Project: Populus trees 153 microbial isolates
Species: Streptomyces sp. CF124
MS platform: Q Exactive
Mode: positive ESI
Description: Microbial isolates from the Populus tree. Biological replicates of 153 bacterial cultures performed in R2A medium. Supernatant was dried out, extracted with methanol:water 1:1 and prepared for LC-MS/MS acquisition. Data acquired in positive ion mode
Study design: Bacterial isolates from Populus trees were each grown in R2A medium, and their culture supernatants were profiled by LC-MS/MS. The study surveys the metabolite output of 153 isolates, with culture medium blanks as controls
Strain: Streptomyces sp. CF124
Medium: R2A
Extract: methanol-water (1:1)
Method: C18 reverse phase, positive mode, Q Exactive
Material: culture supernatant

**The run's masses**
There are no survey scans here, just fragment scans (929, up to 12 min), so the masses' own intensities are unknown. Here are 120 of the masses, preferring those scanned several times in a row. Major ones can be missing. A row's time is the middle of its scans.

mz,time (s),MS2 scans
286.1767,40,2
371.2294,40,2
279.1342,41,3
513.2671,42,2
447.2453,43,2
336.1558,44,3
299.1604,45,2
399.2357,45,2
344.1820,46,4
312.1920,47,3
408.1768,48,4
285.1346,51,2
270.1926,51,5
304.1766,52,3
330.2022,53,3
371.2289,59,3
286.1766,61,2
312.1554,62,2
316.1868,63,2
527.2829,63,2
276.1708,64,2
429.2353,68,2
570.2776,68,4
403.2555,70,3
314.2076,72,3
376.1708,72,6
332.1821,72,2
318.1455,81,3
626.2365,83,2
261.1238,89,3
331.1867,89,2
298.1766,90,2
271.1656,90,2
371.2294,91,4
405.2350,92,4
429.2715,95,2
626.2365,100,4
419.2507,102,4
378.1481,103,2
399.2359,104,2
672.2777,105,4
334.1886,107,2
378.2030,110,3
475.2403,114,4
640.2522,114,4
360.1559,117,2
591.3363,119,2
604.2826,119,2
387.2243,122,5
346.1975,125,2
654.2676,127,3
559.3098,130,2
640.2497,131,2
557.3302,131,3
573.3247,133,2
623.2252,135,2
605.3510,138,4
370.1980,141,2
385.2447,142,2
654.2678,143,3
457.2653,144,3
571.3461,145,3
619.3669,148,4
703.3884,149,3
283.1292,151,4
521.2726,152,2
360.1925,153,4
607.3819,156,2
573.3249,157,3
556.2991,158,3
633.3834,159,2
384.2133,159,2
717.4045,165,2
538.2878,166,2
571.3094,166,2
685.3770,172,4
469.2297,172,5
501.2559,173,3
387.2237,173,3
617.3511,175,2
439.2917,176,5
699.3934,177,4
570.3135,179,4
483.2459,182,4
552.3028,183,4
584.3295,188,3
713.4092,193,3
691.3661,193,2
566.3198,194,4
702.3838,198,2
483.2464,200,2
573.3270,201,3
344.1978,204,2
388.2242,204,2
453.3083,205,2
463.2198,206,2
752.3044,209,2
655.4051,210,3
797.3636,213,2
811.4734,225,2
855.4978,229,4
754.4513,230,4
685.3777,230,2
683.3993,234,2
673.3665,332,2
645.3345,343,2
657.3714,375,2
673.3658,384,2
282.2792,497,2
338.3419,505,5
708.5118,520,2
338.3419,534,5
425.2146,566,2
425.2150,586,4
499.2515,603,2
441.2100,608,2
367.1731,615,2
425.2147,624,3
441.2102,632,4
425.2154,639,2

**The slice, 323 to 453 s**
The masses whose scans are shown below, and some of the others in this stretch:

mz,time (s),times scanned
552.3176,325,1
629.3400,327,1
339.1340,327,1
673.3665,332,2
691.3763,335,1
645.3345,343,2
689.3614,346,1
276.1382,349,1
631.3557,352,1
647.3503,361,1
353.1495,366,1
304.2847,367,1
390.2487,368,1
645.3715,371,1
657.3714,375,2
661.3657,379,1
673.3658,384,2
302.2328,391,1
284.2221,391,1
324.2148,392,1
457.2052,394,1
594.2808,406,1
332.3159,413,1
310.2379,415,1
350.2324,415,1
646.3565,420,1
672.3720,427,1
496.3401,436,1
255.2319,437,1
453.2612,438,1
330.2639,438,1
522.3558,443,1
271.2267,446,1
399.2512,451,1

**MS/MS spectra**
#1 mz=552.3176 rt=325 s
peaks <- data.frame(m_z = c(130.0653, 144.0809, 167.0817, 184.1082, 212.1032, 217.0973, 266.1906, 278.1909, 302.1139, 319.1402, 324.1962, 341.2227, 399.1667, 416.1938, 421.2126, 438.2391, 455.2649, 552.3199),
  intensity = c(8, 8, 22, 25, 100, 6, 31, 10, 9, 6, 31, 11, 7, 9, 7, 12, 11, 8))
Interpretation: Small ions: 167.0817 C8H11N2O2+, 144.0809 C10H10N+, 130.0653 C9H8N+. Ranked ion formulas (unconfirmed): C30H42N5O5+ 0.18. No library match.

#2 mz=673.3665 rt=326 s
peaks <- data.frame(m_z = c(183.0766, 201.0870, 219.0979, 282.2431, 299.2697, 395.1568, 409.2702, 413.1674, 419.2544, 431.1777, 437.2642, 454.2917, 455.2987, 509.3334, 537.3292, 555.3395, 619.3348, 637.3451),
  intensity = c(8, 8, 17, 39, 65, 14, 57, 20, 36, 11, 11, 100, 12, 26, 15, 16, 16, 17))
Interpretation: Precursor loses 2 H2O to 637.3451, 3 H2O to 619.3348. Formula: undetermined. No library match.

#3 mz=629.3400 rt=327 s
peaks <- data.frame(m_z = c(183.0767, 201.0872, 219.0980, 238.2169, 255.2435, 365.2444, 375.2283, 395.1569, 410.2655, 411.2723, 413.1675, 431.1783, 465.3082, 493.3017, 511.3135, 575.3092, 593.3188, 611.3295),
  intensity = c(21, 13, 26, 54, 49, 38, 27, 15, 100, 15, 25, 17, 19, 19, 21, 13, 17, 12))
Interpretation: Precursor loses H2O to 611.3295, 2 H2O to 593.3188, 3 H2O to 575.3092. Ranked ion formulas (unconfirmed): C29H49N4O11+ 0.76. Top candidate: [M+H]+ of C29H48N4O11. Assuming C29H49N4O11+: fragment formulas: 611.3295 C29H47N4O10+, 593.3188 C29H45N4O9+, 575.3092 C29H43N4O8+, 511.3135 C25H43N4O7+, 465.3082 C24H41N4O5+, 431.1783 C17H27N4O9+, 413.1675 C17H25N4O8+, 410.2655 C21H36N3O5+, 395.1569 C17H23N4O7+, 375.2283 C21H31N2O4+, 365.2444 C20H33N2O4+, 255.2435 C15H31N2O+, 238.2169 C15H28NO+, 219.0980 C8H15N2O5+, 201.0872 C8H13N2O4+, 183.0767 C8H11N2O3+. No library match.

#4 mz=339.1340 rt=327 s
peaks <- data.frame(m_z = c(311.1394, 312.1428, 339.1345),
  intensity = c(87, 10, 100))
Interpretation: Ion C19H19N2O4+, likely [M+H]+ of C19H18N2O4; structure open. Estimated probability 0.71.
Peak assignments: 311.1394 C18H19N2O3+; 339.1345 C19H19N2O4+ precursor

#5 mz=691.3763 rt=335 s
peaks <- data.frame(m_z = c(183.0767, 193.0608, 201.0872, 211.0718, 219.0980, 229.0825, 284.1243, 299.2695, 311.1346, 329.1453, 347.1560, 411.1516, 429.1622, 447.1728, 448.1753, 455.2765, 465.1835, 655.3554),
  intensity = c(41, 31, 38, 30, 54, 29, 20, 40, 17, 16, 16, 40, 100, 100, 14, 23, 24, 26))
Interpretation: Precursor loses 2 H2O to 655.3554. Formula: undetermined. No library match.

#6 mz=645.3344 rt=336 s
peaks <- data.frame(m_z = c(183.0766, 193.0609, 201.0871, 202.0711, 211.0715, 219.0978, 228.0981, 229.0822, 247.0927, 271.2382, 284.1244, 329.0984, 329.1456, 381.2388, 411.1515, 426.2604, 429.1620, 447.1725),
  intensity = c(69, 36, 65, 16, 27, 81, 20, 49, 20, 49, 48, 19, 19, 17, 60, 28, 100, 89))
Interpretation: Ion C29H49N4O12+, likely [M+H]+ of C29H48N4O12; structure open. Estimated probability 0.82.
Peak assignments: 183.0766 C8H11N2O3+; 193.0609 C9H9N2O3+; 201.0871 C8H13N2O4+; 202.0711 C8H12NO5+; 211.0715 C9H11N2O4+; 219.0978 C8H15N2O5+; 228.0981 C9H14N3O4+; 229.0822 C9H13N2O5+; 247.0927 C9H15N2O6+; 271.2382 C15H31N2O2+; 284.1244 C12H18N3O5+; 329.0984 C13H17N2O8+; 329.1456 C13H21N4O6+; 381.2388 C20H33N2O5+; 411.1515 C17H23N4O8+; 426.2604 C21H36N3O6+; 429.1620 C17H25N4O9+; 447.1725 C17H27N4O10+
Possible structures for C29H48N4O12 [M+H]+ (probability): CCCCCCCCCC=CC(=O)N(O)CCCNC(=O)CC(O)(CC(=O)NCCC(NC(=O)CCC(=O)O)C(=O)O)C(=O)O (in silico) (0.19); none of these (0.81)

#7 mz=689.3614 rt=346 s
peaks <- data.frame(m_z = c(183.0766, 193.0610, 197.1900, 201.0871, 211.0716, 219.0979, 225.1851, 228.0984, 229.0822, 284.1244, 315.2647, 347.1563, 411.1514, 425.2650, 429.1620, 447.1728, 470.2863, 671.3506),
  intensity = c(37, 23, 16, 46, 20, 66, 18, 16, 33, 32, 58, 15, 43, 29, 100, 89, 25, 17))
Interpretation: Precursor loses H2O to 671.3506. Formula: undetermined. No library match.

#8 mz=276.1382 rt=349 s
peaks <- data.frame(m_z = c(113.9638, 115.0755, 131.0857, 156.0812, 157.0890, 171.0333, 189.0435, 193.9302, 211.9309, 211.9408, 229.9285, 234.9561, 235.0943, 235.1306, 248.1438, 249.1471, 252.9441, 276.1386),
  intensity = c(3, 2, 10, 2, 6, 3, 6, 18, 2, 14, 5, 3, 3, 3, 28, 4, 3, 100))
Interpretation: Precursor loses CO to 248.1438. Small ions: 156.0812 C11H10N+, 131.0857 C10H11+, 115.0755 C6H11O2+. Formula: undetermined. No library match.

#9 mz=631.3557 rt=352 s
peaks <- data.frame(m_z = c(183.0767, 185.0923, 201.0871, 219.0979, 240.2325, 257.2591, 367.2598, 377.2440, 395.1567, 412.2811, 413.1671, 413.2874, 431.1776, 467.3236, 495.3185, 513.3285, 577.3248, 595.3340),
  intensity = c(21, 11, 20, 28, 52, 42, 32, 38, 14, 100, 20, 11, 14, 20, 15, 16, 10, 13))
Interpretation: Precursor loses 2 H2O to 595.3340, 3 H2O to 577.3248. Ranked ion formulas (unconfirmed): C29H51N4O11+ 0.27. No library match.

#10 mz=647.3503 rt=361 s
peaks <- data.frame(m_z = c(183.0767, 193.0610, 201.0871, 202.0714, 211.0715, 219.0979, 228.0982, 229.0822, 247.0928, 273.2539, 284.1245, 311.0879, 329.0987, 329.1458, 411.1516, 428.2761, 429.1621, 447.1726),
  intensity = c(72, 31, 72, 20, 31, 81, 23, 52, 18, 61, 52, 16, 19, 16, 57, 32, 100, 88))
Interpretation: Formula: undetermined. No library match.

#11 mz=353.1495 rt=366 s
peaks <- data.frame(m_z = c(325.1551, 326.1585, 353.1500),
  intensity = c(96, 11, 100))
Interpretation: Ion C20H21N2O4+, likely [M+H]+ of C20H20N2O4; structure open. Estimated probability 0.83.
Peak assignments: 325.1551 C19H21N2O3+; 353.1500 C20H21N2O4+ precursor

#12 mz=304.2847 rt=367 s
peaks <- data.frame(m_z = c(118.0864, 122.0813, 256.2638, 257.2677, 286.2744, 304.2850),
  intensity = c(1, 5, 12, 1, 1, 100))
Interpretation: [M+H]+ of C17H37NO3; a weak lead is N,N-bis(2-hydroxyethyl)tridecan-1-amine oxide, CCCCCCCCCCCCC[N+]([O-])(CCO)CCO or something close to it. Estimated probability 0.69. Likely class: Organonitrogen compounds.
Peak assignments: 118.0864 C5H12NO2+; 122.0813 C4H12NO3+; 256.2638 C16H34NO+; 286.2744 C17H36NO2+; 304.2850 C17H38NO3+ precursor

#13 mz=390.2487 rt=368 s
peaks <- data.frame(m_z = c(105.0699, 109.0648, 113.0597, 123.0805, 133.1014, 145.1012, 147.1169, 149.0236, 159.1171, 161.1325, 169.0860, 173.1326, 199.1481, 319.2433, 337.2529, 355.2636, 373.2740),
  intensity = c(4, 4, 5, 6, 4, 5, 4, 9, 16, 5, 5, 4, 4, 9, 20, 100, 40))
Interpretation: Ion formula probably C19H36NO7+. This scan alone may not settle the call. Some main peaks are unassigned, so the spectrum may be mixed.

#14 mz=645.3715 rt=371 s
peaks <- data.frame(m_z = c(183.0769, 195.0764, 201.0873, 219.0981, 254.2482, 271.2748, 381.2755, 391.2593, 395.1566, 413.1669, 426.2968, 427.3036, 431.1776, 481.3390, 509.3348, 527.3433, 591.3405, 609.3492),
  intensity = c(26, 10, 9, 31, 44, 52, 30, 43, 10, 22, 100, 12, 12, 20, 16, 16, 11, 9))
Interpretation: Precursor loses 3 H2O to 591.3405. Ranked ion formulas (unconfirmed): C30H53N4O11+ 0.30. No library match.

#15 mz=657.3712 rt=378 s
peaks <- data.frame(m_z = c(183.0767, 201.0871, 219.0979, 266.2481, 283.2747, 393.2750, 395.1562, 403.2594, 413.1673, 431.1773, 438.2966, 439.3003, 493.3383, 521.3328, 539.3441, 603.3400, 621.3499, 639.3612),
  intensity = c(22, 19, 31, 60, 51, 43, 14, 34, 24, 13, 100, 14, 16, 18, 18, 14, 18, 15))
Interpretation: Precursor loses H2O to 639.3612, 2 H2O to 621.3499, 3 H2O to 603.3400. Ranked ion formulas (unconfirmed): C31H53N4O11+ 0.85. Top candidate: [M+H]+ of C31H52N4O11. Assuming C31H53N4O11+: assigned ions: 639.3612 C31H51N4O10+, 621.3499 C31H49N4O9+, 603.3400 C31H47N4O8+, 438.2966 C23H40N3O5+, 431.1773 C17H27N4O9+, 413.1673 C17H25N4O8+, 403.2594 C23H35N2O4+, 393.2750 C22H37N2O4+, 283.2747 C17H35N2O+, 266.2481 C17H32NO+, 219.0979 C8H15N2O5+, 201.0871 C8H13N2O4+, 183.0767 C8H11N2O3+. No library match.

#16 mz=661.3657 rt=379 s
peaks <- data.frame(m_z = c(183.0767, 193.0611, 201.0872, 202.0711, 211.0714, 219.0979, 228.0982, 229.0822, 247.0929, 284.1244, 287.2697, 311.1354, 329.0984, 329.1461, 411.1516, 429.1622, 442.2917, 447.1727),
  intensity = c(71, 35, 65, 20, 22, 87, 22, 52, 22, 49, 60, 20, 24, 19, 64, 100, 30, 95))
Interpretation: Formula: undetermined. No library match.

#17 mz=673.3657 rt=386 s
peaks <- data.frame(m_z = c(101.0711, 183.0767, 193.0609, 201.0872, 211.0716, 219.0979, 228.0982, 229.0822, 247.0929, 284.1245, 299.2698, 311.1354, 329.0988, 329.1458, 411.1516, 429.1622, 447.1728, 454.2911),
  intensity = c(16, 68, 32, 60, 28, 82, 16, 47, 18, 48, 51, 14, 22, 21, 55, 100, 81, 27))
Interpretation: Small ions: 101.0711 C4H9N2O+. Formula: undetermined. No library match.

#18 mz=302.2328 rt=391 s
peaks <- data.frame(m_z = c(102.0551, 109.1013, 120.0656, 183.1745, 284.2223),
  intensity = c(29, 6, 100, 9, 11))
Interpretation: Ion C16H32NO4+, likely [M+H]+ of C16H31NO4; structure open. Estimated probability 0.96. Likely class: Carboxylic acids and derivatives.
Peak assignments: 102.0551 C4H8NO2+; 109.1013 C8H13+; 120.0656 C4H10NO3+; 183.1745 C12H23O+; 284.2223 C16H30NO3+
Possible structures for C16H31NO4 [M+H]+ (probability): Thr-C12:0, CCCCCCCCCCCC(=O)NC(C(=O)O)C(C)O (0.21); none of these (0.79)

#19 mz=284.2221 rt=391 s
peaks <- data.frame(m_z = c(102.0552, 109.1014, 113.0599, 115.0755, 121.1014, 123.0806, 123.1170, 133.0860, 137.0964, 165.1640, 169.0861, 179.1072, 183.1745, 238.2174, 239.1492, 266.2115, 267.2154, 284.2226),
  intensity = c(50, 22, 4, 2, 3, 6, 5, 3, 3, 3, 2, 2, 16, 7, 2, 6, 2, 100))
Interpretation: Comes out with scan 18, and the two masses fit one molecule, C16H31NO4, as [M+H]+ there and [M+H-H2O]+ here. Without that clue: [M+H]+ of C16H29NO3; a weak lead is C12-homoserine lactone, CCCCCCCCCCCC(=O)NC1CCOC1=O or something close to it. Estimated probability 0.52.
Peak assignments: 102.0552 C4H8NO2+; 109.1014 C8H13+; 113.0599 C6H9O2+; 115.0755 C6H11O2+; 121.1014 C9H13+; 123.0806 C8H11O+; 123.1170 C9H15+; 137.0964 C9H13O+; 165.1640 C12H21+; 169.0861 C9H13O3+; 183.1745 C12H23O+; 238.2174 C15H28NO+; 266.2115 C16H28NO2+; 284.2226 C16H30NO3+ precursor

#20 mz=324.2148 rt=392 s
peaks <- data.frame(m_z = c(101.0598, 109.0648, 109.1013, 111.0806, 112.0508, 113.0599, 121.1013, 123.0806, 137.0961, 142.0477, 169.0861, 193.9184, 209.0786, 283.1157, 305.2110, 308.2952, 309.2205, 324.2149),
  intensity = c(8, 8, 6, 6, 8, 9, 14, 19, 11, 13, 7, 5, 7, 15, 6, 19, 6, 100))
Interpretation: Comes out with scan 18, and the two masses fit one molecule, C16H31NO4, as [M+H]+ there and [M+Na]+ here. The ion is then C16H31NNaO4+.
Peak assignments: 101.0598 C5H9O2+; 109.0648 C7H9O+; 109.1013 C8H13+; 111.0806 C7H11O+; 113.0599 C6H9O2+; 121.1013 C9H13+; 123.0806 C8H11O+; 137.0961 C9H13O+; 142.0477 C4H9NNaO3+; 169.0861 C9H13O3+; 209.0786 C9H14NaO4+; 324.2149 C16H31NNaO4+ precursor

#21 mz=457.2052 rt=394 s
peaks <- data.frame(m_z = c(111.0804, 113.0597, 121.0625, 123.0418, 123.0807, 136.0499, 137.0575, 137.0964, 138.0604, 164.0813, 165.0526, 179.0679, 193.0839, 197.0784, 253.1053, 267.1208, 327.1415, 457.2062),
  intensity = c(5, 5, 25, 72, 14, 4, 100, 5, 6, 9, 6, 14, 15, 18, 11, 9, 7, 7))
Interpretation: Ion C20H34NaO10+, likely [M+Na]+ of C20H34O10; structure open. Estimated probability 0.82.
Peak assignments: 111.0804 C7H11O+; 113.0597 C6H9O2+; 121.0625 C6H10NaO+; 123.0418 C5H8NaO2+; 123.0807 C8H11O+; 137.0575 C6H10NaO2+; 137.0964 C9H13O+; 165.0526 C7H10NaO3+; 179.0679 C8H12NaO3+; 193.0839 C9H14NaO3+; 197.0784 C8H14NaO4+; 253.1053 C11H18NaO5+; 267.1208 C12H20NaO5+; 327.1415 C14H24NaO7+; 457.2062 C20H34NaO10+ precursor

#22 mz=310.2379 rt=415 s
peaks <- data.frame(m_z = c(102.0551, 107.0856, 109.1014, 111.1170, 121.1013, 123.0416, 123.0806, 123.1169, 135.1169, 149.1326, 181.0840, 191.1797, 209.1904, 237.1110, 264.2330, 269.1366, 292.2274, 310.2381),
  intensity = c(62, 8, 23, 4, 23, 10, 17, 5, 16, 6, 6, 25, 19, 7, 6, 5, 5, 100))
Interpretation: Probably FA 14:1 amide of homoserine lactone, C18H31NO3, as [M+H]+. Estimated probability 0.72.
Peak assignments: 102.0551 C4H8NO2+; 107.0856 C8H11+; 109.1014 C8H13+; 111.1170 C8H15+; 121.1013 C9H13+; 123.0806 C8H11O+; 123.1169 C9H15+; 135.1169 C10H15+; 149.1326 C11H17+; 191.1797 C14H23+; 209.1904 C14H25O+; 264.2330 C17H30NO+; 292.2274 C18H30NO2+; 310.2381 C18H32NO3+ precursor

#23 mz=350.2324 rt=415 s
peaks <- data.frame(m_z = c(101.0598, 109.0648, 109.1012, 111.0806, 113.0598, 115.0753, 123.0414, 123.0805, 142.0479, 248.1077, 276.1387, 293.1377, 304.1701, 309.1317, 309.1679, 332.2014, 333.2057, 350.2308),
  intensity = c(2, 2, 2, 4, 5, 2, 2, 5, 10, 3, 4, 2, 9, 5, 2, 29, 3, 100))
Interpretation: Small ions: 123.0805 C8H11O+, 115.0753 C6H11O2+, 113.0598 C6H9O2+, 111.0806 C7H11O+, 109.1012 C8H13+, 109.0648 C7H9O+, 101.0598 C5H9O2+. Formula: undetermined. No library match.

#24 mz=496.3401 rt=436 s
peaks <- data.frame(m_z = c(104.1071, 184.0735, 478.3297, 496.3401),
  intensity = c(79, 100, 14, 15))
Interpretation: LPC 16:0, C24H50NO7P, [M+H]+; lysophosphatidylcholine by its class-specific fragments. Branching and the place of the chain on the backbone are not determined.
Peak assignments: 104.1071 C5H14NO+; 184.0735 C5H15NO4P+; 478.3297 C24H49NO6P+; 496.3401 C24H51NO7P+ precursor

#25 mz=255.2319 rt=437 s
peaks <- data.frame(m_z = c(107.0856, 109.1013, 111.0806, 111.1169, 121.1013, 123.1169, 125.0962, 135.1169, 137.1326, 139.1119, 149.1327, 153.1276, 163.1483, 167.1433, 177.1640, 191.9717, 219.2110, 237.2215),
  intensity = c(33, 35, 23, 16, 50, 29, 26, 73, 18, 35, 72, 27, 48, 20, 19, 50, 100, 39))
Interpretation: Ion formula C16H31O2+; adduct and structure open. Estimated probability 1.00.
Peak assignments: 107.0856 C8H11+; 109.1013 C8H13+; 111.0806 C7H11O+; 111.1169 C8H15+; 121.1013 C9H13+; 123.1169 C9H15+; 125.0962 C8H13O+; 135.1169 C10H15+; 137.1326 C10H17+; 139.1119 C9H15O+; 153.1276 C10H17O+; 167.1433 C11H19O+; 177.1640 C13H21+; 219.2110 C16H27+; 237.2215 C16H29O+

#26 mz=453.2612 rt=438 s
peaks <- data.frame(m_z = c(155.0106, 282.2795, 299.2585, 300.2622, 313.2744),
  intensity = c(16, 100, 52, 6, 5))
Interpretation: Ion formula probably C21H42O8P+. Some main peaks are unassigned, so the spectrum may be mixed.

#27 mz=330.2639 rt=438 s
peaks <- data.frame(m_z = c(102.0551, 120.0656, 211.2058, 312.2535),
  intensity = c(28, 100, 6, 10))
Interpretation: Ion C18H36NO4+, likely [M+H]+ of C18H35NO4; structure open. Estimated probability 0.99. Likely class: Carboxylic acids and derivatives.
Peak assignments: 102.0551 C4H8NO2+; 120.0656 C4H10NO3+; 211.2058 C14H27O+; 312.2535 C18H34NO3+
Possible structures for C18H35NO4 [M+H]+ (probability): Thr-C14:0, CCCCCCCCCCCCCC(=O)NC(C(=O)O)C(C)O (0.19); none of these (0.81)

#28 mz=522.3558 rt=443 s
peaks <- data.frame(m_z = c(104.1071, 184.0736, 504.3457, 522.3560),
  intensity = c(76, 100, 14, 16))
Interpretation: [M+H]+ of LPC 18:1, C26H52NO7P (rule-based lipid annotation). Double-bond position and branching are not determined.
Peak assignments: 104.1071 C5H14NO+; 184.0736 C5H15NO4P+; 504.3457 C26H51NO6P+; 522.3560 C26H53NO7P+ precursor

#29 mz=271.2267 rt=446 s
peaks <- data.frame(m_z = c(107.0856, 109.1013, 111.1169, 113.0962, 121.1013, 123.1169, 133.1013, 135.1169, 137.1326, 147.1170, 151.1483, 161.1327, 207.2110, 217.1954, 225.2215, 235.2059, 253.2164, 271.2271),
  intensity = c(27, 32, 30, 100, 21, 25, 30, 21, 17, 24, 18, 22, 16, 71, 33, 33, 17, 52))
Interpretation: Ion C16H31O3+, likely [M+H]+ of C16H30O3; structure open. Estimated probability 0.91.
Peak assignments: 107.0856 C8H11+; 109.1013 C8H13+; 111.1169 C8H15+; 113.0962 C7H13O+; 121.1013 C9H13+; 123.1169 C9H15+; 133.1013 C10H13+; 135.1169 C10H15+; 137.1326 C10H17+; 147.1170 C11H15+; 151.1483 C11H19+; 207.2110 C15H27+; 217.1954 C16H25+; 225.2215 C15H29O+; 235.2059 C16H27O+; 253.2164 C16H29O2+; 271.2271 C16H31O3+ precursor
Possible structures for C16H30O3 [M+H]+ (probability): 10-keto palmitic acid, CCCCCCC(=O)CCCCCCCCC(=O)O (0.27); none of these (0.73)

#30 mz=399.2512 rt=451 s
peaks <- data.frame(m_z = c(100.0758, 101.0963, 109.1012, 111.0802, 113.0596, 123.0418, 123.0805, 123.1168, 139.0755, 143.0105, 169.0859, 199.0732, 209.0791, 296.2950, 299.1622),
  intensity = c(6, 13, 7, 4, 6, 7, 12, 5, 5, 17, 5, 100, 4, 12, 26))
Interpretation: Likely Tri(butoxyethyl)phosphate, CCCCOCCOP(=O)(OCCOCCCC)OCCOCCCC (C18H39O7P, [M+H]+). Estimated probability 0.86. Likely class: Organic phosphoric acids and derivatives.
Peak assignments: 101.0963 C6H13O+; 109.1012 C8H13+; 111.0802 C7H11O+; 113.0596 C6H9O2+; 123.0805 C8H11O+; 123.1168 C9H15+; 139.0755 C8H11O2+; 143.0105 C2H8O5P+; 169.0859 C9H13O3+; 199.0732 C6H16O5P+; 299.1622 C12H28O6P+
Possible structures for C18H39O7P [M+H]+ (probability): Tri(butoxyethyl)phosphate, CCCCOCCOP(=O)(OCCOCCCC)OCCOCCCC (0.86); none of these (0.14)

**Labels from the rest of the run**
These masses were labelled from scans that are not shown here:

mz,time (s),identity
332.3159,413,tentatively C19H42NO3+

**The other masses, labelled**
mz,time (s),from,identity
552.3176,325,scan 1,unknown
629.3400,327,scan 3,unknown
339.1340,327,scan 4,probably C19H18N2O4 [M+H]+
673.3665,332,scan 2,unknown
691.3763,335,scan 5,unknown
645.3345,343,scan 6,probably C29H48N4O12 [M+H]+
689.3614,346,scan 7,unknown
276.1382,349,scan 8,unknown
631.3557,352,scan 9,unknown
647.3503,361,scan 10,unknown
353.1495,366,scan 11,probably C20H20N2O4 [M+H]+
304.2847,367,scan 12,"tentatively N,N-bis(2-hydroxyethyl)tridecan-1-amine oxide or an isomer, C17H37NO3 [M+H]+, usually a lab contaminant"
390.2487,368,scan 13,tentatively C19H36NO7+ (the spectrum may be mixed)
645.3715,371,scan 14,unknown
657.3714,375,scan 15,unknown
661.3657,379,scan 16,unknown
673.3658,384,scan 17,unknown
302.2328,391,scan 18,probably C16H31NO4 [M+H]+
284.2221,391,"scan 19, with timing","tentatively C12-homoserine lactone or an isomer, C16H29NO3 [M+H]+, though it may just be [M+H-H2O]+ of the molecule that gives 302.2328 (C16H31NO4)"
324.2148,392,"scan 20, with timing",probably [M+Na]+ of the molecule that gives 302.2328 (C16H31NO4)
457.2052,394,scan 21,probably C20H34O10 [M+Na]+
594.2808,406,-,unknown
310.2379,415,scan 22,"likely FA 14:1 amide of homoserine lactone, C18H31NO3 [M+H]+"
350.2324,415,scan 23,unknown
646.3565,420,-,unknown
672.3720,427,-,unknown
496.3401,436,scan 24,"LPC 16:0, C24H50NO7P [M+H]+"
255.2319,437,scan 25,C16H31O2+
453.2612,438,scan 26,tentatively C21H42O8P+ (the spectrum may be mixed)
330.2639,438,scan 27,probably C18H35NO4 [M+H]+
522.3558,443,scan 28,"LPC 18:1, C26H52NO7P [M+H]+"
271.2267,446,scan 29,probably C16H30O3 [M+H]+
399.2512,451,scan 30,"likely Tri(butoxyethyl)phosphate, C18H39O7P [M+H]+, usually a lab contaminant"

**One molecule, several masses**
- At 391 s, 2 masses probably come from one molecule, C16H31NO4: 302.2328 [M+H]+ and 324.2148 [M+Na]+.